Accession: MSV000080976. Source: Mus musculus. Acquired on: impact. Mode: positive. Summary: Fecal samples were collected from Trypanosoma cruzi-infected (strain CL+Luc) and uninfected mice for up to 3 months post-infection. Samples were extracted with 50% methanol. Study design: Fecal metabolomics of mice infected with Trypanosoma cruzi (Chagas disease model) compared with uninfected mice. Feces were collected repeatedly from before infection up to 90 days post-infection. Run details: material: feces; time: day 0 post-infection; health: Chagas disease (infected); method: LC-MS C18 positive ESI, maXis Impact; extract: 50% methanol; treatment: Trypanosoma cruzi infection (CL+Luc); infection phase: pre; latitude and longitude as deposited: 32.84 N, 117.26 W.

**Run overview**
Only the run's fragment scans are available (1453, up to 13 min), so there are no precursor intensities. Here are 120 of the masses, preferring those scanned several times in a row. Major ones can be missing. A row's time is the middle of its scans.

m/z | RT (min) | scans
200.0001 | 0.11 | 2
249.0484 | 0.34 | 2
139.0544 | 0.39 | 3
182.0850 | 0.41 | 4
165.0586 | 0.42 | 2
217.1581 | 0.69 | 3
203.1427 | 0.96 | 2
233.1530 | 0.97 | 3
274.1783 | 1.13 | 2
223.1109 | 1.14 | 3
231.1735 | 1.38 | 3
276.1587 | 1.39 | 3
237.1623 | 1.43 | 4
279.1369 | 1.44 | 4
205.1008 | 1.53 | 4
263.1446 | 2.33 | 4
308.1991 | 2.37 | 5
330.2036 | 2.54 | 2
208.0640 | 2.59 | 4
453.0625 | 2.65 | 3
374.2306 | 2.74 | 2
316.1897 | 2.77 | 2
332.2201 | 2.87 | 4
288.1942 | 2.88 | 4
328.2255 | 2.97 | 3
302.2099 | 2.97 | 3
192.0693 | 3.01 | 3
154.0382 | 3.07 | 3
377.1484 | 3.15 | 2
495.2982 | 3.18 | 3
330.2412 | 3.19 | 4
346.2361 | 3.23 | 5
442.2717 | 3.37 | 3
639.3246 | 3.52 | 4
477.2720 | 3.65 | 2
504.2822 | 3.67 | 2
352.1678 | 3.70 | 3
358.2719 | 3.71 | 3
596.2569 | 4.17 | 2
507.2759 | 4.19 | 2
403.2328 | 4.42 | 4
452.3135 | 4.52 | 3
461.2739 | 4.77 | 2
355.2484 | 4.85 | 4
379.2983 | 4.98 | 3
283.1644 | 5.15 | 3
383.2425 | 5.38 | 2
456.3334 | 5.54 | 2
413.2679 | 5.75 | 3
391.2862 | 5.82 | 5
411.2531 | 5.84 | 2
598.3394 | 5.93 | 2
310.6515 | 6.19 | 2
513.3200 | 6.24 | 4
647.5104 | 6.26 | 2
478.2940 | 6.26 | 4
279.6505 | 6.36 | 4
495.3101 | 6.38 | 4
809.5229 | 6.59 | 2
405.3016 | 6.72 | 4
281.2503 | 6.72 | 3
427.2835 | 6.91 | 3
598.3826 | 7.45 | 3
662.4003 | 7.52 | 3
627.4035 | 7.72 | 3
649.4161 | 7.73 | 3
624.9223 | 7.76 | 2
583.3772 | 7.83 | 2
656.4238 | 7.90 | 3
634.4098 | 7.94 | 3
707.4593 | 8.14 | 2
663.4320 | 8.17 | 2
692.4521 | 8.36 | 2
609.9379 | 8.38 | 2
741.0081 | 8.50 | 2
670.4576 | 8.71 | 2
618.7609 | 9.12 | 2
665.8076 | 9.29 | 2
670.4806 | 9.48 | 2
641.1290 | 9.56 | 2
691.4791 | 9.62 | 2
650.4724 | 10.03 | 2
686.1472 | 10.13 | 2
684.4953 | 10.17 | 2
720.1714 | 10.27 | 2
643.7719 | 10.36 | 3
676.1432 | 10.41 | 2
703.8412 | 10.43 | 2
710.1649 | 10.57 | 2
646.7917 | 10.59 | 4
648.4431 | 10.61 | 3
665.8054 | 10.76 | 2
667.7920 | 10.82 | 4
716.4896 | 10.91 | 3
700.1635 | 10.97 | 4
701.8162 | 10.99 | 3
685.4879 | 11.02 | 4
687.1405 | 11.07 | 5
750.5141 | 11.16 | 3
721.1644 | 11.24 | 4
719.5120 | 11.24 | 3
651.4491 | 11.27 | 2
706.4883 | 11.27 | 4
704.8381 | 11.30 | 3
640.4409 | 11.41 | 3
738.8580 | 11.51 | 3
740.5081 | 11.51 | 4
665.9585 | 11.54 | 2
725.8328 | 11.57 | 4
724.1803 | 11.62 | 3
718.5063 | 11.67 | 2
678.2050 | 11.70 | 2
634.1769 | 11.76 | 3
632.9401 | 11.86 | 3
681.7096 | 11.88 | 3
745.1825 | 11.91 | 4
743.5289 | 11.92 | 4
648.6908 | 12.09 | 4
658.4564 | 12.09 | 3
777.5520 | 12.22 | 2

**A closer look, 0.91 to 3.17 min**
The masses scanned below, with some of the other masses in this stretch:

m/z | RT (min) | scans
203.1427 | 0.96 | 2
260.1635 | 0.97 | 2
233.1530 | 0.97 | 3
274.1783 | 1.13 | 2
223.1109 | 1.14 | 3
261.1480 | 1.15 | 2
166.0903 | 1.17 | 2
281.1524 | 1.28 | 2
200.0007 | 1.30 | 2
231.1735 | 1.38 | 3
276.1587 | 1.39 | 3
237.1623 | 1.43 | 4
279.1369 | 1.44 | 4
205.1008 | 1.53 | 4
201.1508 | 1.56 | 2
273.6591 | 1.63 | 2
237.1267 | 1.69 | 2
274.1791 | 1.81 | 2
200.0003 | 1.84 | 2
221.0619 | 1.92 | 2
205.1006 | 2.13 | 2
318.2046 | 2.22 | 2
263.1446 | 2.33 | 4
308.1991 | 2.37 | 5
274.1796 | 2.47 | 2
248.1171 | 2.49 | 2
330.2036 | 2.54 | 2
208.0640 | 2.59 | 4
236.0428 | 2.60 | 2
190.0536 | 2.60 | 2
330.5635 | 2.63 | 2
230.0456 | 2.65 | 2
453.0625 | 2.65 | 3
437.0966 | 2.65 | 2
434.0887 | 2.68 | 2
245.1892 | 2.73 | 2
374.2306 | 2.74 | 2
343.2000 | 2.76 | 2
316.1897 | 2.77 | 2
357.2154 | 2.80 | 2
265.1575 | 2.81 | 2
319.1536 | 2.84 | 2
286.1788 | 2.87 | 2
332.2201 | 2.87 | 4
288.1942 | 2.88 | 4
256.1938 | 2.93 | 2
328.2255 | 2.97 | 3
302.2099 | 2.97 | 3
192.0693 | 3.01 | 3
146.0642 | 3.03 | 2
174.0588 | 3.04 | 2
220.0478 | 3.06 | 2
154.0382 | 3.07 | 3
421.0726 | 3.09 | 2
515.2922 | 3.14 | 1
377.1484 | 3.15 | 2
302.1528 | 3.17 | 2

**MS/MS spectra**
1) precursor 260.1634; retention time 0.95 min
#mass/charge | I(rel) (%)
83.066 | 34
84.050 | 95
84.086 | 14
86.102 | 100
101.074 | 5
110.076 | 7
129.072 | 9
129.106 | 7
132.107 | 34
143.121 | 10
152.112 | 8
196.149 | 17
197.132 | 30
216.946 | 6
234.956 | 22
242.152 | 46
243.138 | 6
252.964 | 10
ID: Tentative composition C11H22N3O4+. This scan alone may not settle the call. Some main peaks are unassigned, so the spectrum may be mixed.

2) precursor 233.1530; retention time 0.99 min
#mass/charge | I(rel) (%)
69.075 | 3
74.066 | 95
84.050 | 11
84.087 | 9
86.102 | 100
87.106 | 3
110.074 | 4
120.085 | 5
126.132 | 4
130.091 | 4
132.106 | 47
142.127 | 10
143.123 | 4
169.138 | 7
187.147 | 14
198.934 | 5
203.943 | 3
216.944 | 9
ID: The ion is C10H21N2O4+. This scan alone may not settle the call. Some main peaks are unassigned, so the spectrum may be mixed.

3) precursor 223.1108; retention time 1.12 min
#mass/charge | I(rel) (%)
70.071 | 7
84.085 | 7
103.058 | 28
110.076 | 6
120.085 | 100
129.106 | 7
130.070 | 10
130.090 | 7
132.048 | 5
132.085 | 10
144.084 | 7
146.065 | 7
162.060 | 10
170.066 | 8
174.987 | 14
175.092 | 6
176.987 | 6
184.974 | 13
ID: Tentative composition C11H15N2O3+. Some main peaks are unassigned, so the spectrum may be mixed.

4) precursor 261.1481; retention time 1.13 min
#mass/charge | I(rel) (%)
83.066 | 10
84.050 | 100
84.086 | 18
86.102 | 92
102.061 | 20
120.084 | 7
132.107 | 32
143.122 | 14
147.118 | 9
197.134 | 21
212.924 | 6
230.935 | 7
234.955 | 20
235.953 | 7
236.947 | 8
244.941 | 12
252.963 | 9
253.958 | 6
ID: Tentative composition C11H21N2O5+. This scan alone may not settle the call. Some main peaks are unassigned, so the spectrum may be mixed.

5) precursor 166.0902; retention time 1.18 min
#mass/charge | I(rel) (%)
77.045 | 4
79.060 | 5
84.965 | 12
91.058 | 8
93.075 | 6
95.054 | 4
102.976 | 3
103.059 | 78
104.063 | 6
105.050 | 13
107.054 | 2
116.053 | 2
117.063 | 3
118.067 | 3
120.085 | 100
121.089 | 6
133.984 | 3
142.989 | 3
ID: Losses from the precursor: CH2O2 to 120.085. Candidate ion formulas, none certain: C6H16NO2S+, score 0.58. Top candidate: [M+H]+ of C6H15NO2S. Assuming C6H16NO2S+: fragment formulas: 120.085 C5H14NS+, 103.059 C5H11S+, 91.058 C4H11S+. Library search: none.

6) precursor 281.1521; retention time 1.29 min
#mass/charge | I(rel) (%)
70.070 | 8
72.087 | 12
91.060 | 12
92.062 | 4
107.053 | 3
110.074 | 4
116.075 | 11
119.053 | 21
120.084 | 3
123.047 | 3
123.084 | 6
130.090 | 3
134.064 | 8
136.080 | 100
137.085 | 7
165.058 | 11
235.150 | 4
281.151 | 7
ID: Ion C14H21N2O4+, likely [M+H]+ of C14H20N2O4; structure open. Some main peaks are unassigned, so the spectrum may be mixed.

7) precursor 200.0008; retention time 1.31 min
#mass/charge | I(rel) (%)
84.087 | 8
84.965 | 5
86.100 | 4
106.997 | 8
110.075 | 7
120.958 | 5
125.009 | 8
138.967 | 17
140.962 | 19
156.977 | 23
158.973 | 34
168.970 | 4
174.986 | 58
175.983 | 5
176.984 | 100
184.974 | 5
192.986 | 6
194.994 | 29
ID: Likely inorganic or metal-containing ion. Estimated probability 0.80.

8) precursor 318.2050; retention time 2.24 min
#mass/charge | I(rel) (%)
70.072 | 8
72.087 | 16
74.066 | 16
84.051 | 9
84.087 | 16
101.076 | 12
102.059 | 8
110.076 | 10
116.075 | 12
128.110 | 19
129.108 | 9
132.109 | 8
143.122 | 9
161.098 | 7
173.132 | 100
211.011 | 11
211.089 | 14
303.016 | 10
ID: Tentative composition C14H28N3O5+. The call may need more than this one scan. Some main peaks are unassigned, so the spectrum may be mixed.

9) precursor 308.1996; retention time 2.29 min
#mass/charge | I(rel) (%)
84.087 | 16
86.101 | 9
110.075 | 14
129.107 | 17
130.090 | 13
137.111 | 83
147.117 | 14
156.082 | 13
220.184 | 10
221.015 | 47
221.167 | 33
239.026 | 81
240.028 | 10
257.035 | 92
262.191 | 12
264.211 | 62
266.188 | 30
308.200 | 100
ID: Tentative composition C16H26N3O3+. This scan alone may not settle the call. Some main peaks are unassigned, so the spectrum may be mixed.

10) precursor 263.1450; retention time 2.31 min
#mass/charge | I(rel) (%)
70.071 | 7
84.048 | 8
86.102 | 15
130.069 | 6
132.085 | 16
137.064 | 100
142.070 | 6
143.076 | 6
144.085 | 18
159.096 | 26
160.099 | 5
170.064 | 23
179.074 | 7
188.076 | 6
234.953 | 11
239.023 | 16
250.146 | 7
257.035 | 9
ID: Candidate ion formulas, none certain: C11H23N2O3S+, score 0.08. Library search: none.

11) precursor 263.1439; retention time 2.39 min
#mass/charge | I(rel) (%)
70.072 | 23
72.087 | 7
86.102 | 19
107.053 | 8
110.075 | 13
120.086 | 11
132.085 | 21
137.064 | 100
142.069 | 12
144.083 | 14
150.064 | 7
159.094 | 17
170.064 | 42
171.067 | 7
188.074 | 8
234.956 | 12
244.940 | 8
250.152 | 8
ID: Candidate ion formulas, none certain: C11H23N2O3S+, score 0.27. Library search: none.

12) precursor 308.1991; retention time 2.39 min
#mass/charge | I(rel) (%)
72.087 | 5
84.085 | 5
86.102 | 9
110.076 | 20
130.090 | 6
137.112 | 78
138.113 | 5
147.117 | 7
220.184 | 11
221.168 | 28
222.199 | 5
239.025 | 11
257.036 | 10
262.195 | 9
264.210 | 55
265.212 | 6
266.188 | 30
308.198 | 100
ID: Ion C16H26N3O3+, likely [M+H]+ of C16H25N3O3; structure open. This scan alone may not settle the call. Estimated probability 0.82.
Peak formulas, by exact mass: 147.117 C11H15+ | 221.168 C13H21N2O+ loss of C3H5NO2 | 262.195 C15H24N3O+ loss of CH2O2 | 264.210 C15H26N3O+ loss of CO2 | 266.188 C14H24N3O2+ loss of C2H2O | 308.198 precursor

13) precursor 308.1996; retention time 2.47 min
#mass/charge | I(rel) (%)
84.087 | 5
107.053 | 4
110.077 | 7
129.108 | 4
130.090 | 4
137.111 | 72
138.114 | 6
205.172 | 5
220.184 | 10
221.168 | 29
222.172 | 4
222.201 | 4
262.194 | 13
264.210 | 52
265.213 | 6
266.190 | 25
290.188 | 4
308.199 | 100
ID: Tentative composition C16H26N3O3+. This scan alone may not settle the call.

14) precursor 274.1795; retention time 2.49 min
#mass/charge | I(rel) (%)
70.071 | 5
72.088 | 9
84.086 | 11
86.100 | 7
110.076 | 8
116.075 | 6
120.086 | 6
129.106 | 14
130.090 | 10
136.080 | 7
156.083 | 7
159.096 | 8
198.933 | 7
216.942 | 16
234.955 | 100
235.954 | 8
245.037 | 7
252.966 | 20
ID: Tentative composition C12H24N3O4+. The call may need more than this one scan. Some main peaks are unassigned, so the spectrum may be mixed.

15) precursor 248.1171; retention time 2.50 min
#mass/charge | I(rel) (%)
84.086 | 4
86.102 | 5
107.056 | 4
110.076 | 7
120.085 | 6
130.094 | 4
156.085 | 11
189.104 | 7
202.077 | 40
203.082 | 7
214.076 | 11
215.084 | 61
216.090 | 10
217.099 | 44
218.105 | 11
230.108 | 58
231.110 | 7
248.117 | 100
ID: Losses from the precursor: H2O to 230.108, C2H6O to 202.077. No formula scored well. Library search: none.

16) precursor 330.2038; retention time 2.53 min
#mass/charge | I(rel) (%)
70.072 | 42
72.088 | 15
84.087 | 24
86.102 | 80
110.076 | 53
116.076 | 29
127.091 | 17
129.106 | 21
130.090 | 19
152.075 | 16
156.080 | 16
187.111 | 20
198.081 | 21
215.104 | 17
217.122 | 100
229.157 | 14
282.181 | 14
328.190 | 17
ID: Ion C15H28N3O5+, likely [M+H]+ of C15H27N3O5; structure open. Some main peaks are unassigned, so the spectrum may be mixed.

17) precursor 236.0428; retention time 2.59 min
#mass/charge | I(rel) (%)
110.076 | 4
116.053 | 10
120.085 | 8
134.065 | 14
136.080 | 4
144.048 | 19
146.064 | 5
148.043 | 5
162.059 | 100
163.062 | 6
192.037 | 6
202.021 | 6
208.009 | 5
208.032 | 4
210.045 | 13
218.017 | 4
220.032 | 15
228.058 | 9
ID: Candidate ion formulas, none certain: C8H14NO3S2+, score 0.10. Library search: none.

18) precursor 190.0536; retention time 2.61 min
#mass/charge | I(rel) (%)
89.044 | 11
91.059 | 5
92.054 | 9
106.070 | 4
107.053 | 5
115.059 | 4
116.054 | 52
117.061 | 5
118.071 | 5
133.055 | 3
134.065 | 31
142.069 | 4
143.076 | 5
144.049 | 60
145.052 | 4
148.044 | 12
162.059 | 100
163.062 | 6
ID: Likely metal adduct ion. Estimated probability 0.68.

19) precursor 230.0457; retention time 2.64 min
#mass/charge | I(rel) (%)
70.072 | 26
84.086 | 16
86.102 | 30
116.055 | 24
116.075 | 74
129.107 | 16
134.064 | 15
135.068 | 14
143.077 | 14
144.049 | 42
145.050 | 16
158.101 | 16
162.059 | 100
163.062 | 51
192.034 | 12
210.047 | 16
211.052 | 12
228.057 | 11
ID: Ion C7H13NNaO4S+, likely [M+Na]+ of C7H13NO4S; structure open. Another ion of the same compound would help confirm this. Estimated probability 0.75.
Peak formulas, by exact mass: 116.055 C5H10NS+ | 134.064 C5H12NOS+ loss of C2HNaO3 | 144.049 C6H10NOS+ loss of CH3NaO3 | 162.059 C6H12NO2S+ loss of CHNaO2 | 192.034 C6H10NO4S+ loss of CH3Na

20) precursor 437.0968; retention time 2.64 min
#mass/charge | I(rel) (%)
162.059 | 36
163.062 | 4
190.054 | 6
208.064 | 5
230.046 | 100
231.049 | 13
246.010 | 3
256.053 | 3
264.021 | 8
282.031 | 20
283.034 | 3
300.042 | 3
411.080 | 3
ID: Tentative composition C20H18N2NaO8+. Estimated probability 0.87.

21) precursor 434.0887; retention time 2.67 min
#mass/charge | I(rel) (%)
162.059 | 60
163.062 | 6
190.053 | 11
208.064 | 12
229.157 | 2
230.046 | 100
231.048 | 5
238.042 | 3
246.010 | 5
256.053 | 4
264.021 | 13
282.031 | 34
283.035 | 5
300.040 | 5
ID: Candidate ion formulas, none certain: C15H20N3O10S+, score 0.31. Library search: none.

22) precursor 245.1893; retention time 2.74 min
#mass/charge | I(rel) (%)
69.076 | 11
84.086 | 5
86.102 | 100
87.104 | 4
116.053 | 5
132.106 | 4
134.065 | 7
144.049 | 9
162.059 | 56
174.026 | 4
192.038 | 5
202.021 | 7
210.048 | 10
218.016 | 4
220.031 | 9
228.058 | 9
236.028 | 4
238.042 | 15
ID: Tentative composition C12H25N2O3+. This scan alone may not settle the call. Some main peaks are unassigned, so the spectrum may be mixed.

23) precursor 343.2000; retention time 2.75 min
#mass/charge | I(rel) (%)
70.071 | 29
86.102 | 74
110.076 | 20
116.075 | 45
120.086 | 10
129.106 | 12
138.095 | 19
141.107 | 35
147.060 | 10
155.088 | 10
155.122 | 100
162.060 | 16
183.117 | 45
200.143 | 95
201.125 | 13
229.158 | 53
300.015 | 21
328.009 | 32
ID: Ion C15H27N4O5+, likely [M+H]+ of C15H26N4O5; structure open. Some main peaks are unassigned, so the spectrum may be mixed.

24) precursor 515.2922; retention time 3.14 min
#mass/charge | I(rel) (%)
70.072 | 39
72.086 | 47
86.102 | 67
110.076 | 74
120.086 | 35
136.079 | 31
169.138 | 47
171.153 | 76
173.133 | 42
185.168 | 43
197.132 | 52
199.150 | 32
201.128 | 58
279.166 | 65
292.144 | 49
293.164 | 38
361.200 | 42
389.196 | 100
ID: No formula scored well. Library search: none.

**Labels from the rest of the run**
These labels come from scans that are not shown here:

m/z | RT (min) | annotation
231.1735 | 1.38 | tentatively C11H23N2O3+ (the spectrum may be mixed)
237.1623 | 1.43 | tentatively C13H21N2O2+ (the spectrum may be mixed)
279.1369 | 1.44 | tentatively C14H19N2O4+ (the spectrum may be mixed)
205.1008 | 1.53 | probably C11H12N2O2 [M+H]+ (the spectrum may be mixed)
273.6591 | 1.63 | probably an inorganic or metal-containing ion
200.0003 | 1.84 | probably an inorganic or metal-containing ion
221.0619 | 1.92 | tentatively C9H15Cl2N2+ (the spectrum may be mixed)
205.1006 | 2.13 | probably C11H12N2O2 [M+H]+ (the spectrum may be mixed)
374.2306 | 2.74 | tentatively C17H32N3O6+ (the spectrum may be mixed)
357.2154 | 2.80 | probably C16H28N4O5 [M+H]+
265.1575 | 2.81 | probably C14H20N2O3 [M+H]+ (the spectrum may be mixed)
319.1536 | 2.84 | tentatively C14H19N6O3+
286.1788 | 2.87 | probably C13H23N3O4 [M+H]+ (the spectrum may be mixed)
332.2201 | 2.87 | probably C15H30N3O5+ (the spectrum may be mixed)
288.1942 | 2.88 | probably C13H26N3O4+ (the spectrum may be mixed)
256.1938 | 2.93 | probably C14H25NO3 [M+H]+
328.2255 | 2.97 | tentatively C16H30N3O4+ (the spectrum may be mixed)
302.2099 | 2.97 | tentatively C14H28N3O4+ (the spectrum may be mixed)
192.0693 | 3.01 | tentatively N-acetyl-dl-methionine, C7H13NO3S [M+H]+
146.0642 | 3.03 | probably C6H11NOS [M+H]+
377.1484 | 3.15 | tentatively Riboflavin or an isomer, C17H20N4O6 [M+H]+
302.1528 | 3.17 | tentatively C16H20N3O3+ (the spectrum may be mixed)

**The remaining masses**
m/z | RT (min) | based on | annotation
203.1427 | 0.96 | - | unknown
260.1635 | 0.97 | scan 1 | tentatively C11H22N3O4+ (the spectrum may be mixed)
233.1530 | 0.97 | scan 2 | probably C10H21N2O4+ (the spectrum may be mixed)
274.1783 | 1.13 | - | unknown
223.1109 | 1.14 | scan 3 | tentatively C11H15N2O3+ (the spectrum may be mixed)
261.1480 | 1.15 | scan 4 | tentatively C11H21N2O5+ (the spectrum may be mixed)
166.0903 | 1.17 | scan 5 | unknown
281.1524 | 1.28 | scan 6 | probably C14H20N2O4 [M+H]+ (the spectrum may be mixed)
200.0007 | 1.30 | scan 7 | probably an inorganic or metal-containing ion
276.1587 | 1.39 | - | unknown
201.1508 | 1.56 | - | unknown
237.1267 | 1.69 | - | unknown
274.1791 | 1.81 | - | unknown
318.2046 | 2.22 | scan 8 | tentatively C14H28N3O5+ (the spectrum may be mixed)
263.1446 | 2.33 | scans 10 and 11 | unknown
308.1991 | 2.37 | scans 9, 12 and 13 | probably C16H25N3O3 [M+H]+
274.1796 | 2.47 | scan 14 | tentatively C12H24N3O4+ (the spectrum may be mixed)
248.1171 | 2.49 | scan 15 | unknown
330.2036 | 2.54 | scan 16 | probably C15H27N3O5 [M+H]+ (the spectrum may be mixed)
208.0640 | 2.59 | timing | probably [M+H]+ of the molecule that gives 230.0456 (C7H13NO4S)
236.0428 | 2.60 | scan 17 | unknown
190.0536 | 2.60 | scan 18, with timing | probably [M+H-H2O]+ of the molecule that gives 230.0456 (C7H13NO4S)
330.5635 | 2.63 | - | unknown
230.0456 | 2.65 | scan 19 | probably C7H13NO4S [M+Na]+
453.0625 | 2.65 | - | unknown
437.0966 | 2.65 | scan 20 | tentatively C20H18N2NaO8+
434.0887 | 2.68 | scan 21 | unknown
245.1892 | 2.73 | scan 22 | tentatively C12H25N2O3+ (the spectrum may be mixed)
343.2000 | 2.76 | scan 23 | probably C15H26N4O5 [M+H]+ (the spectrum may be mixed)
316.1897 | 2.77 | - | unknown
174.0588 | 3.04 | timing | probably [M+H-H2O]+ of the molecule that gives 192.0693 (tentatively N-acetyl-dl-methionine)
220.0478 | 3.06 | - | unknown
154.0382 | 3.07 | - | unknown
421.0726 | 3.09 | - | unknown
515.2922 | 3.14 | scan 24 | unknown

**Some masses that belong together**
- At 2.65 min, 3 masses probably come from one molecule, C7H13NO4S: 230.0456 [M+Na]+, 208.0640 [M+H]+ and 190.0536 [M+H-H2O]+.
- At 3.01 min, 2 masses probably come from one molecule, tentatively N-acetyl-dl-methionine (C7H13NO3S): 192.0693 [M+H]+ and 174.0588 [M+H-H2O]+.